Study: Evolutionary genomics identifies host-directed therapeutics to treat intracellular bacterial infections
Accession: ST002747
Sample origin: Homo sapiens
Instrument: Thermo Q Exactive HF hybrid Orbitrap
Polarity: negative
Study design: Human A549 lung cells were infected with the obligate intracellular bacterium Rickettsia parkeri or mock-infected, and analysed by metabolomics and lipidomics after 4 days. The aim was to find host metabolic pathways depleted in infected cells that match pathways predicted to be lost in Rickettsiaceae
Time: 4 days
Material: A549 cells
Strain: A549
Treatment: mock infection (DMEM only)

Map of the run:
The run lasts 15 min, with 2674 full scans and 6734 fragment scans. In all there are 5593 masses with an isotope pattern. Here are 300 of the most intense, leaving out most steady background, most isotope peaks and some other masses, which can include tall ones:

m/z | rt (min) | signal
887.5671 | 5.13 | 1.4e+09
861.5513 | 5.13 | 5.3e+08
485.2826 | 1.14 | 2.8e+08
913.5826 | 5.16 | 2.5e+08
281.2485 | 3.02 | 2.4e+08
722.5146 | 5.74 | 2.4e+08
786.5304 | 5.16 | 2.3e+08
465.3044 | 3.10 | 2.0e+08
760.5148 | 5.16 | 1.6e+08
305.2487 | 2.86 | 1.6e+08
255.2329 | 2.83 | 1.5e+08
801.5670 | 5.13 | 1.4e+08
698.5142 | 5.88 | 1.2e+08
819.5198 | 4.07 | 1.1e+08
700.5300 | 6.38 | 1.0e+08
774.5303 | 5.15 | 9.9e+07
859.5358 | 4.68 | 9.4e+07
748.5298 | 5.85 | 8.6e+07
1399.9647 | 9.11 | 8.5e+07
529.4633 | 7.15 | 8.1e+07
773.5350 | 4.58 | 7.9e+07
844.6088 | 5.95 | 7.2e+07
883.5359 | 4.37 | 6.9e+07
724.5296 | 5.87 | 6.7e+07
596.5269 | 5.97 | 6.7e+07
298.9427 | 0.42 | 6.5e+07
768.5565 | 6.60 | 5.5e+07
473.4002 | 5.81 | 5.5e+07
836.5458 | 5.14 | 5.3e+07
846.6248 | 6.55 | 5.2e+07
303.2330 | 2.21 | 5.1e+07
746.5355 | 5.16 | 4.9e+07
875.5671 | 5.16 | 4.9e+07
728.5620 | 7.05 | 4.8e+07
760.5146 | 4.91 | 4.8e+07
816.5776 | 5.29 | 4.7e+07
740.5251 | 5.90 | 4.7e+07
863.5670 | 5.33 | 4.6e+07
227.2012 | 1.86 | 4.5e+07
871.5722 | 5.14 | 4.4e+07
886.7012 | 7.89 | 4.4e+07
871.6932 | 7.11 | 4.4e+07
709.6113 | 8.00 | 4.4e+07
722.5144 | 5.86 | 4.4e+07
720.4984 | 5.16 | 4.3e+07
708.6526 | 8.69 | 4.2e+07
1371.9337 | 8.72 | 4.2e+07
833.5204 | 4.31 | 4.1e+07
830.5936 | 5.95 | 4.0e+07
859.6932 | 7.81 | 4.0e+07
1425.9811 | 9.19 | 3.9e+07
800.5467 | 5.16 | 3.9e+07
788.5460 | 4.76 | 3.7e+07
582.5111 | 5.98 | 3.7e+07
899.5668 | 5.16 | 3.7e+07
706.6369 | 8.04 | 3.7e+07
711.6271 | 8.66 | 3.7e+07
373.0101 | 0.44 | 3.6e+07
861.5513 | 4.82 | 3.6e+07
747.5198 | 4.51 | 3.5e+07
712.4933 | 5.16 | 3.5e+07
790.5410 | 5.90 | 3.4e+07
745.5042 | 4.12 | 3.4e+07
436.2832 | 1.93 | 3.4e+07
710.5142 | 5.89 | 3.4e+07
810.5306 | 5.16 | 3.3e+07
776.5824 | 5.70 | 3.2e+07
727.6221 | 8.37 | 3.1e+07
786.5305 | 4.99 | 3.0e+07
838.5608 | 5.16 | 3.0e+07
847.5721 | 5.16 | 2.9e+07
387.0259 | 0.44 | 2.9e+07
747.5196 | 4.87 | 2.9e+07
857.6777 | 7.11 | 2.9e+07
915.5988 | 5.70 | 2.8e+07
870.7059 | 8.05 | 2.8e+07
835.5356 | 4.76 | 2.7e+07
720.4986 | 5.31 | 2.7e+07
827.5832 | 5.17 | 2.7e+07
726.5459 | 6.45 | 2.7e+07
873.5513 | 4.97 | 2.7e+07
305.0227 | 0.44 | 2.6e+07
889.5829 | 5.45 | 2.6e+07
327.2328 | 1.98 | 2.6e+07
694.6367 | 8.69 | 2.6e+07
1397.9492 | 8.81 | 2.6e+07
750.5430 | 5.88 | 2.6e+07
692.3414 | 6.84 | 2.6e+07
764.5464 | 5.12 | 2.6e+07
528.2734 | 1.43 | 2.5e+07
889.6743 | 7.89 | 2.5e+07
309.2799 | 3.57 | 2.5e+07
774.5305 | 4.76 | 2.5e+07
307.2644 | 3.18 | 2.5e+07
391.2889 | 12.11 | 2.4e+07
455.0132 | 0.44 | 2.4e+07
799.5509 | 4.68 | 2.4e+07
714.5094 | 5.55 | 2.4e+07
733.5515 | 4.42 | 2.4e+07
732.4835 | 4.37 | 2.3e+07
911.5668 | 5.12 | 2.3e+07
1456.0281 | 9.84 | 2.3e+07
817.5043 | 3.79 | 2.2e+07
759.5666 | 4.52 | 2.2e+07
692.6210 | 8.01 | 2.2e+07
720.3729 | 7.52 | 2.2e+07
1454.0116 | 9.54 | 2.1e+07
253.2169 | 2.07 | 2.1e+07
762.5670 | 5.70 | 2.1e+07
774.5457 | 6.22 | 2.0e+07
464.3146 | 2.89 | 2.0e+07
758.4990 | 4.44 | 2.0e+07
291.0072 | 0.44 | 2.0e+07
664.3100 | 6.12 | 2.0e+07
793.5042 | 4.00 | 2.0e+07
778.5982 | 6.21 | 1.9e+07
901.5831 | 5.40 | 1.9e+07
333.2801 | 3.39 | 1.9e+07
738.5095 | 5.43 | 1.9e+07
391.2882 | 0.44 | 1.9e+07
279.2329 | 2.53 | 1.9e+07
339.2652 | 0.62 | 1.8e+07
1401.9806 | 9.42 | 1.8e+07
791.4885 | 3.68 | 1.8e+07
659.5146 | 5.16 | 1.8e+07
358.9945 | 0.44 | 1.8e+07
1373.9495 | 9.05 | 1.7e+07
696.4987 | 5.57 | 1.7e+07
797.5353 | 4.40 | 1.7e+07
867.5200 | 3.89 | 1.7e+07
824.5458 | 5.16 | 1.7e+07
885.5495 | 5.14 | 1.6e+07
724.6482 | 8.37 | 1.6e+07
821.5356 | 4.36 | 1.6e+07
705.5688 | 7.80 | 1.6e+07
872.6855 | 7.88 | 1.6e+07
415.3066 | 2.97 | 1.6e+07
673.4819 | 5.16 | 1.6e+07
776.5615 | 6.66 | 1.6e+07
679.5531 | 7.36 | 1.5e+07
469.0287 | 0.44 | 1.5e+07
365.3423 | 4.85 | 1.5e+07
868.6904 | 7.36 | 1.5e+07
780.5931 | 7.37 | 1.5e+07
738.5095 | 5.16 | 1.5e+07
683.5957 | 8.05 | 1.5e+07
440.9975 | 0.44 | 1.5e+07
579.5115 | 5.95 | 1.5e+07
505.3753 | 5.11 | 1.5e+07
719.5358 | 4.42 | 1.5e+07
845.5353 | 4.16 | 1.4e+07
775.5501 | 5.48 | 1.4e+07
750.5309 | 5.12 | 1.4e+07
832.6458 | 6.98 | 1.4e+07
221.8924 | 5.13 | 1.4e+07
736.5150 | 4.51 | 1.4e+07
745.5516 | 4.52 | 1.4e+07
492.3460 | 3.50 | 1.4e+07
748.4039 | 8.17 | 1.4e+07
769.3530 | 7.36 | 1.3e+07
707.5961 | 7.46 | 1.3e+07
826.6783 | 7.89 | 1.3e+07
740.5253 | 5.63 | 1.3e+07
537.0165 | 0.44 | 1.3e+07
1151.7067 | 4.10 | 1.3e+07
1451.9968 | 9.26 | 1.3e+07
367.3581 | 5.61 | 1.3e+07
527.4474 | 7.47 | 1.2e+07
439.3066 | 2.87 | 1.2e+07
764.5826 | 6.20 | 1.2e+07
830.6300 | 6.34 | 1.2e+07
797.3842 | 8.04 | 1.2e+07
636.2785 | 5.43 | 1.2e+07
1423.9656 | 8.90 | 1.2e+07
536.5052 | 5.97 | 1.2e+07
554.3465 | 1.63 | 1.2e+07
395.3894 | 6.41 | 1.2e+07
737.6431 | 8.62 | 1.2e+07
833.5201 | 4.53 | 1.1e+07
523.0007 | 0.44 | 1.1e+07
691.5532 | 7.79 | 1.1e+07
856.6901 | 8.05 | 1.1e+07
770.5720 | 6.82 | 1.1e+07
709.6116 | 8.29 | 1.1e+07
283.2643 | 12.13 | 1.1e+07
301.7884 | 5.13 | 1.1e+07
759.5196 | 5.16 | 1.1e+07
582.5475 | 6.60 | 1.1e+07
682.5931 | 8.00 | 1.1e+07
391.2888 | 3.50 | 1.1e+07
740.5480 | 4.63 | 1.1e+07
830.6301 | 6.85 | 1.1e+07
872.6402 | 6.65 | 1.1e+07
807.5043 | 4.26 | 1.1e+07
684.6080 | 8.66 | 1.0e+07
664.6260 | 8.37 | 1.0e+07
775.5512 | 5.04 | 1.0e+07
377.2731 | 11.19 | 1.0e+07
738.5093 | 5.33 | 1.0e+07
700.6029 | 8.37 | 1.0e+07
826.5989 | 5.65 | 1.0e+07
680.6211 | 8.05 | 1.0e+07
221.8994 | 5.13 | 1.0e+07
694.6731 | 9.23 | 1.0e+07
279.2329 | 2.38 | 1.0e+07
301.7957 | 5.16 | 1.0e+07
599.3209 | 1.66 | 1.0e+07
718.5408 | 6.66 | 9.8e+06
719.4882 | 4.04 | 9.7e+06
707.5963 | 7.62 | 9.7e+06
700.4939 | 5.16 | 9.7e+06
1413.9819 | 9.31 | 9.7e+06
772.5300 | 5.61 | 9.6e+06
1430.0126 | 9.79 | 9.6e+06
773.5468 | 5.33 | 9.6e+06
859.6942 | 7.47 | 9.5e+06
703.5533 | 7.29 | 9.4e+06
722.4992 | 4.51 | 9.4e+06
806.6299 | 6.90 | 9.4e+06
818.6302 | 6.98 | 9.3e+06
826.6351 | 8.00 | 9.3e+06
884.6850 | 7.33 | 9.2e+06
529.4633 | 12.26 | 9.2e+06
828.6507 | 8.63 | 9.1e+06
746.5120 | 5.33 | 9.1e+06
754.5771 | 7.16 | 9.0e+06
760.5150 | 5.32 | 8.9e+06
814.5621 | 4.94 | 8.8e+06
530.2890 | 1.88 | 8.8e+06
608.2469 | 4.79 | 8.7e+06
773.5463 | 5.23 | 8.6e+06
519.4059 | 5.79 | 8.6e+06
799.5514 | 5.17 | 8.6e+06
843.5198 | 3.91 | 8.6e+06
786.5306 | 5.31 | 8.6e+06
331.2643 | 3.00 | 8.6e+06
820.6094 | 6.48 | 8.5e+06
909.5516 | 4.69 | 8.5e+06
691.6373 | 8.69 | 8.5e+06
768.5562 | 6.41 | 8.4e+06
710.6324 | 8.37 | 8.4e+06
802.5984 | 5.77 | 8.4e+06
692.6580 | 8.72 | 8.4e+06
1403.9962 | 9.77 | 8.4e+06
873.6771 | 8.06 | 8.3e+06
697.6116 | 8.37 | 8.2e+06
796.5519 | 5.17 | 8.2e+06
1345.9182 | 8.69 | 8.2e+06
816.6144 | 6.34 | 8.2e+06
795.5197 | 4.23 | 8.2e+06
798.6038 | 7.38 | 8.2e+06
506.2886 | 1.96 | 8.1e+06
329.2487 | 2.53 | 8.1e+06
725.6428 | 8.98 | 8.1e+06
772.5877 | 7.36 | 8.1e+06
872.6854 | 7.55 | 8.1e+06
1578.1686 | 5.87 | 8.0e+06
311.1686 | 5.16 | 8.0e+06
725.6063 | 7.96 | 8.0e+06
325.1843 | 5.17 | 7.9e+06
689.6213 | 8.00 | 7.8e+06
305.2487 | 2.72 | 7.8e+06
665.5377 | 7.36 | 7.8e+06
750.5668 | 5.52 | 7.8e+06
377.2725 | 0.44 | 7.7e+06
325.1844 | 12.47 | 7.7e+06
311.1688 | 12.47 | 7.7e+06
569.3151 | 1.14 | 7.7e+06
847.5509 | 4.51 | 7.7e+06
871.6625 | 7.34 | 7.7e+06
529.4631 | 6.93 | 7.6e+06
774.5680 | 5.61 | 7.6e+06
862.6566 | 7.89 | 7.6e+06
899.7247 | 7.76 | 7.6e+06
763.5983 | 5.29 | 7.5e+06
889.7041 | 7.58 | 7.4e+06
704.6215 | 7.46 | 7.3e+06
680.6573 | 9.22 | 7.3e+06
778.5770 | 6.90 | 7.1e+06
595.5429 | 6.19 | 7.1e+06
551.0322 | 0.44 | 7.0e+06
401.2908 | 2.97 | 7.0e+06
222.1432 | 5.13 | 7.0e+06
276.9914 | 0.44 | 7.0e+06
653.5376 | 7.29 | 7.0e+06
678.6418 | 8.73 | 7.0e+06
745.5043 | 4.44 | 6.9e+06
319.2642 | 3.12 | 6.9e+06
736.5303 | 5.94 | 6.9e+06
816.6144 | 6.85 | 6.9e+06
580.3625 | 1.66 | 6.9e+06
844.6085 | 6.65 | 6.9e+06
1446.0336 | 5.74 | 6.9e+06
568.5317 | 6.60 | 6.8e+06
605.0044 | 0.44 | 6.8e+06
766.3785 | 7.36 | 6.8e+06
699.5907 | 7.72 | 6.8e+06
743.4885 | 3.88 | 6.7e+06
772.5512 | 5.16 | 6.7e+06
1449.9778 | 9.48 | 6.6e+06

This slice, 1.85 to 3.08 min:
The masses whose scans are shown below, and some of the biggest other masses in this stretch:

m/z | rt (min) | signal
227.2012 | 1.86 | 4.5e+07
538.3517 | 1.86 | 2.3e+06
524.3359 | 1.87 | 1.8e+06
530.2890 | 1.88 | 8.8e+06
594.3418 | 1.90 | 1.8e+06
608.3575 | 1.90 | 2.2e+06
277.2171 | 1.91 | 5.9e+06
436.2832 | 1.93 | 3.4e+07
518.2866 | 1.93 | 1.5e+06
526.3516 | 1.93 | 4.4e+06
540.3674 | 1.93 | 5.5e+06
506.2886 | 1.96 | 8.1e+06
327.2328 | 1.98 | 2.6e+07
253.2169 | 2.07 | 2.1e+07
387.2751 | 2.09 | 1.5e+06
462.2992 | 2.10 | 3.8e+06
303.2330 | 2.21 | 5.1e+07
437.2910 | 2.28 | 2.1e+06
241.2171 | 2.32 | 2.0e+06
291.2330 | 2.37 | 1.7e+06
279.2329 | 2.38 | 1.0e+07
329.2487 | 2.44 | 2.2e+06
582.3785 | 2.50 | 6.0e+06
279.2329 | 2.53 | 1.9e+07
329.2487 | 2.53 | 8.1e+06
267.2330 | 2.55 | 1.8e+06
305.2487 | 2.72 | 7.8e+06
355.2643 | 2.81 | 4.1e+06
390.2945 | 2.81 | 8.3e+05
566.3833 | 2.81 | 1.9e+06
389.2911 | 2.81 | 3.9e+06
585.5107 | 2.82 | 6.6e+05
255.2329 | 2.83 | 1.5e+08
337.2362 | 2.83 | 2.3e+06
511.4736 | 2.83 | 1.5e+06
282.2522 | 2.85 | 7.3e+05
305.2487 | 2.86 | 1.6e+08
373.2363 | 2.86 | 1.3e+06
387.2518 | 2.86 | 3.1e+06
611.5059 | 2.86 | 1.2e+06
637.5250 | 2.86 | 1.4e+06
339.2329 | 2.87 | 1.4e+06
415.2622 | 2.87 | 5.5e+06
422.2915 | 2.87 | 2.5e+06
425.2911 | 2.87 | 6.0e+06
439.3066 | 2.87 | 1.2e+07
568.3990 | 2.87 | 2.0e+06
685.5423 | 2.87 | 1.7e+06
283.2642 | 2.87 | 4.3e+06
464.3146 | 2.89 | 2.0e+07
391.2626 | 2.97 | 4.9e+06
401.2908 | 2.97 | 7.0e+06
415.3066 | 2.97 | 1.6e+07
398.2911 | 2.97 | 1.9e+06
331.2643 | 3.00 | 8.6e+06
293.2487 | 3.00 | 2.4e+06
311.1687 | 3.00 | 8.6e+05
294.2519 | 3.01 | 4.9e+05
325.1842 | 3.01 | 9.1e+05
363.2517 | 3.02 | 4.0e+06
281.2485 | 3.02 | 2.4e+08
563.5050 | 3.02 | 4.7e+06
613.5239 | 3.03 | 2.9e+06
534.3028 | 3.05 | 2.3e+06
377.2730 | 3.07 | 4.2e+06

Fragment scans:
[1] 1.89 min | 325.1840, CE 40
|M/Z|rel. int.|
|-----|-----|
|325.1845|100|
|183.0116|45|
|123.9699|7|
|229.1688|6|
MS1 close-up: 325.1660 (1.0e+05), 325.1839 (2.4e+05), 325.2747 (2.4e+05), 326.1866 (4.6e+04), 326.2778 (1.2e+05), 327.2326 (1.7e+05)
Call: C18H29O3S-; most likely C18H30O3S as [M-H]-. No structure assigned. This scan alone may not settle the call. The spectrum may be mixed.
Structure candidates for C18H30O3S [M-H]-, most likely first: Dodecylbenzenesulfonic acid, CCCCCCCCCCCCc1ccc(S(=O)(=O)O)cc1 0.21; 4-dodecan-3-ylbenzenesulfonic acid, CCCCCCCCCC(CC)c1ccc(S(=O)(=O)O)cc1 0.09; 2-dodecylbenzenesulfonic acid, CCCCCCCCCCCCc1ccccc1S(=O)(=O)O 0.08; something else 0.62
Peak assignments: 183.0116 C8H7O3S-; 325.1845 precursor

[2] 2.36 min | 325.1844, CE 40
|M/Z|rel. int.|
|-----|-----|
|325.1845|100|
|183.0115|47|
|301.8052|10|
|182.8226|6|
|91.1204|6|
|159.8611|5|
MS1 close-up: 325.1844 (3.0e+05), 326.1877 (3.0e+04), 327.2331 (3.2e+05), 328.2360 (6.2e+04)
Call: Tentatively 4-dodecan-3-ylbenzenesulfonic acid, CCCCCCCCCC(CC)c1ccc(S(=O)(=O)O)cc1 or a related isomer (C18H30O3S, [M-H]-). Likely class: Benzene and substituted derivatives. This scan alone may not settle the call.
Structure candidates for C18H30O3S [M-H]-, most likely first: 4-dodecan-3-ylbenzenesulfonic acid, CCCCCCCCCC(CC)c1ccc(S(=O)(=O)O)cc1 0.22; Dodecylbenzenesulfonic acid, CCCCCCCCCCCCc1ccc(S(=O)(=O)O)cc1 0.07; 4-dodecan-4-ylbenzenesulfonic acid, CCCCCCCCC(CCC)c1ccc(S(=O)(=O)O)cc1 0.05; 4-dodecan-6-ylbenzenesulfonic acid, CCCCCCC(CCCCC)c1ccc(S(=O)(=O)O)cc1 0.05; 4-dodecan-5-ylbenzenesulfonic acid, CCCCCCCC(CCCC)c1ccc(S(=O)(=O)O)cc1 0.05; something else 0.56
Peak assignments: 183.0115 C8H7O3S-; 325.1845 precursor

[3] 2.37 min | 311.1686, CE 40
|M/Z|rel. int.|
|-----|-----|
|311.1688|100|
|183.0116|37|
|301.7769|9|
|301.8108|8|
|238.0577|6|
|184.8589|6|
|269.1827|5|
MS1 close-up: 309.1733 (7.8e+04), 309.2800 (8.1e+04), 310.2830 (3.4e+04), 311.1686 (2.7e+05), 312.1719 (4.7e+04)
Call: C17H27O3S-; most likely C17H28O3S as [M-H]-. No structure assigned. This scan alone may not settle the call.
Structure candidates for C17H28O3S [M-H]-, most likely first: 4-undecan-2-ylbenzenesulfonic acid, CCCCCCCCCC(C)c1ccc(S(=O)(=O)O)cc1 0.07; 4-undecan-3-ylbenzenesulfonic acid, CCCCCCCCC(CC)c1ccc(S(=O)(=O)O)cc1 0.05; something else 0.88
Peak assignments: 183.0116 C8H7O3S-; 311.1688 precursor

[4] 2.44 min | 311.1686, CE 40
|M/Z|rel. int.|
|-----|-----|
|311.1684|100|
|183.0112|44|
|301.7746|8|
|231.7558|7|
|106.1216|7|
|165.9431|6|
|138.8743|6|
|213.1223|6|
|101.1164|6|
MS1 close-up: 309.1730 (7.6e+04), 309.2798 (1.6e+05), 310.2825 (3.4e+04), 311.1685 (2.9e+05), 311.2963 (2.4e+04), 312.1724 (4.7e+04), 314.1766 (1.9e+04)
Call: Composition C17H27O3S-; not identified further. This scan alone may not settle the call.

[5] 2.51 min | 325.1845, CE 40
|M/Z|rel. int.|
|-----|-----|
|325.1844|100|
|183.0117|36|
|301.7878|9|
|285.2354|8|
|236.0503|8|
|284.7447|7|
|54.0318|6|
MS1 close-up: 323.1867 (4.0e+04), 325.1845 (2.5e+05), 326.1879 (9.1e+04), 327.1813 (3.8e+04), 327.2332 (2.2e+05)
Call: Composition C18H29O3S-; not identified further. This scan alone may not settle the call.

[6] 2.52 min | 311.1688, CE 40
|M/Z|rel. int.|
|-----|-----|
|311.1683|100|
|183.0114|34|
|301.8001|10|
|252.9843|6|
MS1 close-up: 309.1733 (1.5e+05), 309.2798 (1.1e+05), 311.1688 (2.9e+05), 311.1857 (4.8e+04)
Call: Best ion formula, uncertain: C17H27O3S-.
Structure candidates for C17H28O3S [M-H]-, most likely first: 4-undecan-3-ylbenzenesulfonic acid, CCCCCCCCC(CC)c1ccc(S(=O)(=O)O)cc1 0.09; 4-undecylbenzenesulfonic acid, CCCCCCCCCCCc1ccc(S(=O)(=O)O)cc1 0.03; something else 0.88
Peak assignments: 183.0114 C8H7O3S-; 311.1683 precursor

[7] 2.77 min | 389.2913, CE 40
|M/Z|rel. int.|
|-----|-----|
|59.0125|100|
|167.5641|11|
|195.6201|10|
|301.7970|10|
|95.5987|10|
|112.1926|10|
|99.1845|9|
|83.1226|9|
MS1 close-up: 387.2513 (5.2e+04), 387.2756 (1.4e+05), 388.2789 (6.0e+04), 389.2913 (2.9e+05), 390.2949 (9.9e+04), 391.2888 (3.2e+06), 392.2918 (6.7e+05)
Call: Best ion formula, uncertain: C21H41O6-. This scan alone may not settle the call.

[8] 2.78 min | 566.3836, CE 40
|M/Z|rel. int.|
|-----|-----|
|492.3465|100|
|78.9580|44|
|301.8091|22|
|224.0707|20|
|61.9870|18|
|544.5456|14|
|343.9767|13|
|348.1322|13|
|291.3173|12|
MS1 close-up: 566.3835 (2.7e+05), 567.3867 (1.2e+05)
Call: Best ion formula, uncertain: C28H57NO8P-.

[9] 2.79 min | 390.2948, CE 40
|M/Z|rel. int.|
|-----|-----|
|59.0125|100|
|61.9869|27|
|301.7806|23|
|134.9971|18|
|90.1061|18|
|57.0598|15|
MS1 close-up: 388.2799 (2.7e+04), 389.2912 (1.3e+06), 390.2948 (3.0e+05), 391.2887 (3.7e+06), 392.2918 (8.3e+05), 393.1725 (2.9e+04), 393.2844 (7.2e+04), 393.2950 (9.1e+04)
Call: Best ion formula, uncertain: C21H41O6-. What was isolated is the M+1 isotope of that ion.

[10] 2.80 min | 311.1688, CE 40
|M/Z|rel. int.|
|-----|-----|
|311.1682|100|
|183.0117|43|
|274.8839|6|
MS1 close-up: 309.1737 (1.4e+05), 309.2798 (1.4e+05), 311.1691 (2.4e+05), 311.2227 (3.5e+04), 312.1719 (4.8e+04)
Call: C17H27O3S-; most likely C17H28O3S as [M-H]-. No structure assigned. Likely class: Benzene and substituted derivatives. This scan alone may not settle the call.
Structure candidates for C17H28O3S [M-H]-, most likely first: 4-undecan-3-ylbenzenesulfonic acid, CCCCCCCCC(CC)c1ccc(S(=O)(=O)O)cc1 0.12; 4-undecan-6-ylbenzenesulfonic acid, CCCCCC(CCCCC)c1ccc(S(=O)(=O)O)cc1 0.10; C11-LAS, CCCCCCC(CCCC)c1ccc(S(=O)(=O)O)cc1 0.06; 4-undecan-2-ylbenzenesulfonic acid, CCCCCCCCCC(C)c1ccc(S(=O)(=O)O)cc1 0.06; something else 0.66
Peak assignments: 183.0117 C8H7O3S-; 311.1682 precursor

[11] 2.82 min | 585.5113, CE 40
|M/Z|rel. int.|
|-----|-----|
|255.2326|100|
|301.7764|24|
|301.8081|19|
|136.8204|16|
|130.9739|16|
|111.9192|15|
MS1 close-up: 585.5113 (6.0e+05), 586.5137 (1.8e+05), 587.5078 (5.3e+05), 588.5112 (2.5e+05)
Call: Best ion formula, uncertain: C35H69O6-.
Peak assignments: 255.2326 C16H31O2-

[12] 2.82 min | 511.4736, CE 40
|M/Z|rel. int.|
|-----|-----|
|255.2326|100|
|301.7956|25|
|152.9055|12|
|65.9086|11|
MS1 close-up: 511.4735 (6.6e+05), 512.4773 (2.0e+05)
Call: Composition C32H63O4-; not identified further.
Peak assignments: 255.2326 C16H31O2-

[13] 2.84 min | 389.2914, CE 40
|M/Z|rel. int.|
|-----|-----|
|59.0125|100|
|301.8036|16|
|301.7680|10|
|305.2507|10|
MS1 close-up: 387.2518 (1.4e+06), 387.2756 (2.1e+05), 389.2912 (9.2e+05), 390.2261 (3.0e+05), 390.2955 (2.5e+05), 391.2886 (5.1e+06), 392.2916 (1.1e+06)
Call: Best ion formula, uncertain: C21H41O6-. This scan alone may not settle the call.

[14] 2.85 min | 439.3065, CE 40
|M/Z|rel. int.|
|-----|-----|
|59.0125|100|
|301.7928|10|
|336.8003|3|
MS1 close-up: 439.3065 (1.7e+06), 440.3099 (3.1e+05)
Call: Best ion formula, uncertain: C23H44NaO6-. This ion alone may not settle the call.

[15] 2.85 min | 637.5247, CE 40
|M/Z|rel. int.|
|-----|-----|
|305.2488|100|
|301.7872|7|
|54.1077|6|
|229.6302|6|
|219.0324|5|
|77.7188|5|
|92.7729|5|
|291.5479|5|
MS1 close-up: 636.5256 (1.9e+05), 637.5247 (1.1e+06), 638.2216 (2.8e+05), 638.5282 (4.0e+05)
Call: Best ion formula, uncertain: C39H71O6-. What was isolated is the M+2 isotope of that ion.

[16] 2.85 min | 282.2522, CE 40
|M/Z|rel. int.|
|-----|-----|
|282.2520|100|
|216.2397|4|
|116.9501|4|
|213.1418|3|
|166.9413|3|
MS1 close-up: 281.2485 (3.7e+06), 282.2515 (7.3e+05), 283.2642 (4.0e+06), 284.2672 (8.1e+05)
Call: Best ion formula, uncertain: C18H33O2-. What was isolated is the M+1 isotope of that ion.

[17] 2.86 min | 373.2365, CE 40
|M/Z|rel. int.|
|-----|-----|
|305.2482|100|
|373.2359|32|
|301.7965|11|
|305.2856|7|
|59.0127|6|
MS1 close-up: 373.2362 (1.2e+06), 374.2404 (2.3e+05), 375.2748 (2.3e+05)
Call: Best ion formula, uncertain: C21H34NaO4-. This ion alone may not settle the call.
Peak assignments: 305.2482 C20H33O2-; 373.2359 precursor

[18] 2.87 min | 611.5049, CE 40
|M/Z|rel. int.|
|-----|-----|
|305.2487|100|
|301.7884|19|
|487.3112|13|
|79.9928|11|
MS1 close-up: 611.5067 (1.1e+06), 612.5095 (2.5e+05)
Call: Best ion formula, uncertain: C40H67O4-.
Peak assignments: 305.2487 C20H33O2-

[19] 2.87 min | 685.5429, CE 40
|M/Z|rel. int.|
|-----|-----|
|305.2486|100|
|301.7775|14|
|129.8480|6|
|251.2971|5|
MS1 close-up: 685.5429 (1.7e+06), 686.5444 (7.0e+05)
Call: Best ion formula, uncertain: C43H73O6-.
Peak assignments: 305.2486 C20H33O2-

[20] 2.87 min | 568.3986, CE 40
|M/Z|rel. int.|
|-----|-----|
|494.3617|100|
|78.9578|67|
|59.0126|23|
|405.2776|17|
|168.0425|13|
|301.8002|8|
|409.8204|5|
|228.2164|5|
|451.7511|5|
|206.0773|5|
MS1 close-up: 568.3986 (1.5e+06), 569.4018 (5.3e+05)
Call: C28H59NO8P-; most likely C26H56NO6P as [M+CH3COO]-. No structure assigned.
Peak assignments: 168.0425 C4H11NO4P-; 405.2776 C21H42O5P-; 494.3617 C25H53NO6P-

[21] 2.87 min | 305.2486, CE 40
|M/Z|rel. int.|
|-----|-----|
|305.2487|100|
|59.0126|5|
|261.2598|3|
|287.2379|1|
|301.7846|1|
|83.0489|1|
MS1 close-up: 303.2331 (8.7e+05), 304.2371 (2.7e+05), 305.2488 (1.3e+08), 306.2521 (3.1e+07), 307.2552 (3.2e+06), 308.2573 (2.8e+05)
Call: Best ion formula, uncertain: C20H33O2-. This scan alone may not settle the call.

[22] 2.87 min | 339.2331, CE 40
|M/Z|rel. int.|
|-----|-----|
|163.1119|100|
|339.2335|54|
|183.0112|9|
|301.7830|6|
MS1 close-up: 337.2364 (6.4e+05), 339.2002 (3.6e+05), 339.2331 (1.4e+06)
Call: [M-H]- of C23H32O2; best candidate, uncertain: 2,2`-Methylenebis(6-tert-butyl-p-cresol), Cc1cc(Cc2cc(C)cc(C(C)(C)C)c2O)c(O)c(C(C)(C)C)c1.
Structure candidates for C23H32O2 [M-H]-, most likely first: 2,2`-Methylenebis(6-tert-butyl-p-cresol), Cc1cc(Cc2cc(C)cc(C(C)(C)C)c2O)c(O)c(C(C)(C)C)c1 0.50; Cc1ccc(C(C)(C)C)c(Cc2c(C(C)(C)C)ccc(C)c2O)c1O 0.05; Cc1cc(O)c(Cc2c(O)cc(C)cc2C(C)(C)C)c(C(C)(C)C)c1 0.04; Cc1cc(O)c(C(C)(C)C)cc1Cc1cc(C(C)(C)C)c(O)cc1C 0.04; Cc1cc(O)c(Cc2cc(C(C)(C)C)c(C)cc2O)cc1C(C)(C)C 0.04; something else 0.33
Peak assignments: 163.1119 C11H15O-; 339.2335 precursor

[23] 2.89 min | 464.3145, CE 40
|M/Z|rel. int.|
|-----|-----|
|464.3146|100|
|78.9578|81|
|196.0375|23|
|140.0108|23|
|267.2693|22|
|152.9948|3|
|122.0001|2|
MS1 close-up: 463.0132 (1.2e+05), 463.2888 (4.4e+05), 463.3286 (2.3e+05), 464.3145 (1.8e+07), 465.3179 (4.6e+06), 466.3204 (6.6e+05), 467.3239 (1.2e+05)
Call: Composition C23H47NO6P-; not identified further. This scan alone may not settle the call.

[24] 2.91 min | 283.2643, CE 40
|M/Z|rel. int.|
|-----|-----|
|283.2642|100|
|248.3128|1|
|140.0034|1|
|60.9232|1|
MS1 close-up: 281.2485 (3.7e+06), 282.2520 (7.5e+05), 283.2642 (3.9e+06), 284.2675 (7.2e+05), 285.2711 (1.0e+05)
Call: Best ion formula, uncertain: C18H35O2-. This scan alone may not settle the call.

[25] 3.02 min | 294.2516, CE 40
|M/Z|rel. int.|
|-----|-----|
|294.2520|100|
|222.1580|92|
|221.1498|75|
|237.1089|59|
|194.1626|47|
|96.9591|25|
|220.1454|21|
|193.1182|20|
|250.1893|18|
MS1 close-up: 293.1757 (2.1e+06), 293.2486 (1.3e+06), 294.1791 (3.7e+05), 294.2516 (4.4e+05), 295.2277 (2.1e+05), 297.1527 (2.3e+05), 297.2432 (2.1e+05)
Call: Best ion formula, uncertain: C19H33O2-. What was isolated is the M+1 isotope of that ion.

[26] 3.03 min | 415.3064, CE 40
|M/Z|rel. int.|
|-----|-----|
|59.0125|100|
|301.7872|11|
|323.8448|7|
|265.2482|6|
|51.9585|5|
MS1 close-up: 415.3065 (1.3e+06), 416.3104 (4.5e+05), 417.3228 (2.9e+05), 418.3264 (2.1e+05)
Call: Best ion formula, uncertain: C23H43O6-. This scan alone may not settle the call.

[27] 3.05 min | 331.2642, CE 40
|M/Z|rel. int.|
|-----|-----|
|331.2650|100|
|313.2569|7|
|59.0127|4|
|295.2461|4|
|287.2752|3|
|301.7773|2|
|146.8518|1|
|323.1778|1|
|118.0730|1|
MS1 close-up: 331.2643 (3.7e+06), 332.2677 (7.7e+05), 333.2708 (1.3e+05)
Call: Best ion formula, uncertain: C22H35O2-.

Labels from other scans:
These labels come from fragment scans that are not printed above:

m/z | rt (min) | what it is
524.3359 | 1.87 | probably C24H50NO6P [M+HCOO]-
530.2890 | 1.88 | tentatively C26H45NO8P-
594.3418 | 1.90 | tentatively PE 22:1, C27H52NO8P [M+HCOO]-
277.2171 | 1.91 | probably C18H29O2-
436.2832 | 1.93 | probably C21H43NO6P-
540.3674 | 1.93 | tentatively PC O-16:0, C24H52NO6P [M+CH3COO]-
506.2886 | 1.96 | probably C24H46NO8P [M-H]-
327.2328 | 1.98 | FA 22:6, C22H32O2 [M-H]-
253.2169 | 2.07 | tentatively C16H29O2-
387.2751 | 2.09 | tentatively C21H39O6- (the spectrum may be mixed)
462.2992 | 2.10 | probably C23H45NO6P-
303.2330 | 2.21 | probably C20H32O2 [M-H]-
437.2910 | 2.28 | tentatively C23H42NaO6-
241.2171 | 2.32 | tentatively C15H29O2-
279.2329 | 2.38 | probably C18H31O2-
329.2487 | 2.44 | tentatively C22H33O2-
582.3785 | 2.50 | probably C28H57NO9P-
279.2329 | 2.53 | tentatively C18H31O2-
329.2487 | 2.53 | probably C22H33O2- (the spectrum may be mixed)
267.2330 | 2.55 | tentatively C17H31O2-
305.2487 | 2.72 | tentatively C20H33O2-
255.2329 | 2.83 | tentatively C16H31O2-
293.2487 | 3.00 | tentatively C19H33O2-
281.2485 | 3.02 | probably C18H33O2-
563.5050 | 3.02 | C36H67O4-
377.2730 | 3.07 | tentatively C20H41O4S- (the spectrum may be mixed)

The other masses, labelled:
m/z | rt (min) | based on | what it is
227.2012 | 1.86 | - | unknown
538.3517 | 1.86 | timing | probably [M+CH3COO]- of the molecule that gives 524.3359 (C24H50NO6P)
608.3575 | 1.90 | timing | probably [M+CH3COO]- of the molecule that gives 594.3418 (tentatively PE 22:1)
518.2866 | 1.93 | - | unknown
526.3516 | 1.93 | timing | probably [M+HCOO]- of the molecule that gives 540.3674 (tentatively PC O-16:0)
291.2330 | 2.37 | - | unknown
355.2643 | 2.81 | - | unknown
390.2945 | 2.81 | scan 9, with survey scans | probably an isotope peak of 389.2911
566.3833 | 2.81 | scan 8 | tentatively C28H57NO8P-
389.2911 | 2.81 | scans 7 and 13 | tentatively C21H41O6-
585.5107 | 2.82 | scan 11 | tentatively C35H69O6-
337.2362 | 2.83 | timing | probably [M-H+CH3COONa]- of the molecule that gives 255.2329 (tentatively C16H32O2)
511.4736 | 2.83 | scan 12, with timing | probably [2M-H]- of the molecule that gives 255.2329 (tentatively C16H32O2)
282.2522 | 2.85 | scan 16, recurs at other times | perhaps an isotope peak of C18H33O2- (perhaps background, or a peak's tail)
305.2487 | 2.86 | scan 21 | tentatively C20H33O2-, which with 373.2363, 387.2518 and 611.5059 fits [M-H]- of C20H34O2
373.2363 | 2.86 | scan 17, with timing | probably [M-H+HCOONa]- of the molecule that gives 305.2487 (tentatively C20H34O2)
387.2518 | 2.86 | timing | probably [M-H+CH3COONa]- of the molecule that gives 305.2487 (tentatively C20H34O2)
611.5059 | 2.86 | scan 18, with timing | probably [2M-H]- of the molecule that gives 305.2487 (tentatively C20H34O2)
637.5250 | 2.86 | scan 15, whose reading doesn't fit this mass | unknown
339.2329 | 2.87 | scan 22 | tentatively 2,2`-Methylenebis(6-tert-butyl-p-cresol), C23H32O2 [M-H]-, usually a lab contaminant
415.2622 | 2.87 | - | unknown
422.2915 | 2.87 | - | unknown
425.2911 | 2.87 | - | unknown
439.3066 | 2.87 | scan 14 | tentatively C23H44NaO6-
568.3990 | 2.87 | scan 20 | probably C26H56NO6P [M+CH3COO]-
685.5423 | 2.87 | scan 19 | tentatively C43H73O6-
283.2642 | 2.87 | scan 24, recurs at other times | tentatively C18H35O2- (perhaps background, or a peak's tail)
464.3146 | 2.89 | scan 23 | probably C23H47NO6P-
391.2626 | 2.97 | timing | probably [M+Cl]- of the molecule that gives 415.3066 (tentatively C21H40O4)
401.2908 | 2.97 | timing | probably [M+HCOO]- of the molecule that gives 415.3066 (tentatively C21H40O4)
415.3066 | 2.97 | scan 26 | tentatively C23H43O6-, which with 401.2908 and 391.2626 fits [M+CH3COO]- of C21H40O4
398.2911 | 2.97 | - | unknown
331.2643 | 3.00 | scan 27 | tentatively C22H35O2-
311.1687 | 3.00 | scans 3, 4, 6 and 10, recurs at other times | probably C17H28O3S [M-H]- (perhaps background, or a peak's tail)
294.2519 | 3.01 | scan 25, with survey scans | probably an isotope peak of 293.2487
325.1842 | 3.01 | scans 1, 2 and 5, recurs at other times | tentatively 4-dodecan-3-ylbenzenesulfonic acid or an isomer, C18H30O3S [M-H]-, usually a lab contaminant (perhaps background, or a peak's tail)
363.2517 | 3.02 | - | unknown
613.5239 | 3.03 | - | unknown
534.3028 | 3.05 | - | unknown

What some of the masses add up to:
- At 1.87 min, 2 masses probably come from one molecule, C24H50NO6P: 524.3359 [M+HCOO]- and 538.3517 [M+CH3COO]-.
- At 1.90 min, 2 masses probably come from one molecule, tentatively PE 22:1 (C27H52NO8P): 594.3418 [M+HCOO]- and 608.3575 [M+CH3COO]-.
- At 1.93 min, 2 masses probably come from one molecule, tentatively PC O-16:0 (C24H52NO6P): 540.3674 [M+CH3COO]- and 526.3516 [M+HCOO]-.
- At 2.83 min, 3 masses probably come from one molecule, C16H32O2: 255.2329 [M-H]-, 337.2362 [M-H+CH3COONa]- and 511.4736 [2M-H]-.
- At 2.86 min, 4 masses probably come from one molecule, C20H34O2: 305.2487 [M-H]-, 373.2363 [M-H+HCOONa]-, 387.2518 [M-H+CH3COONa]- and 611.5059 [2M-H]-.
- At 2.97 min, 3 masses probably come from one molecule, C21H40O4: 415.3066 [M+CH3COO]-, 401.2908 [M+HCOO]- and 391.2626 [M+Cl]-.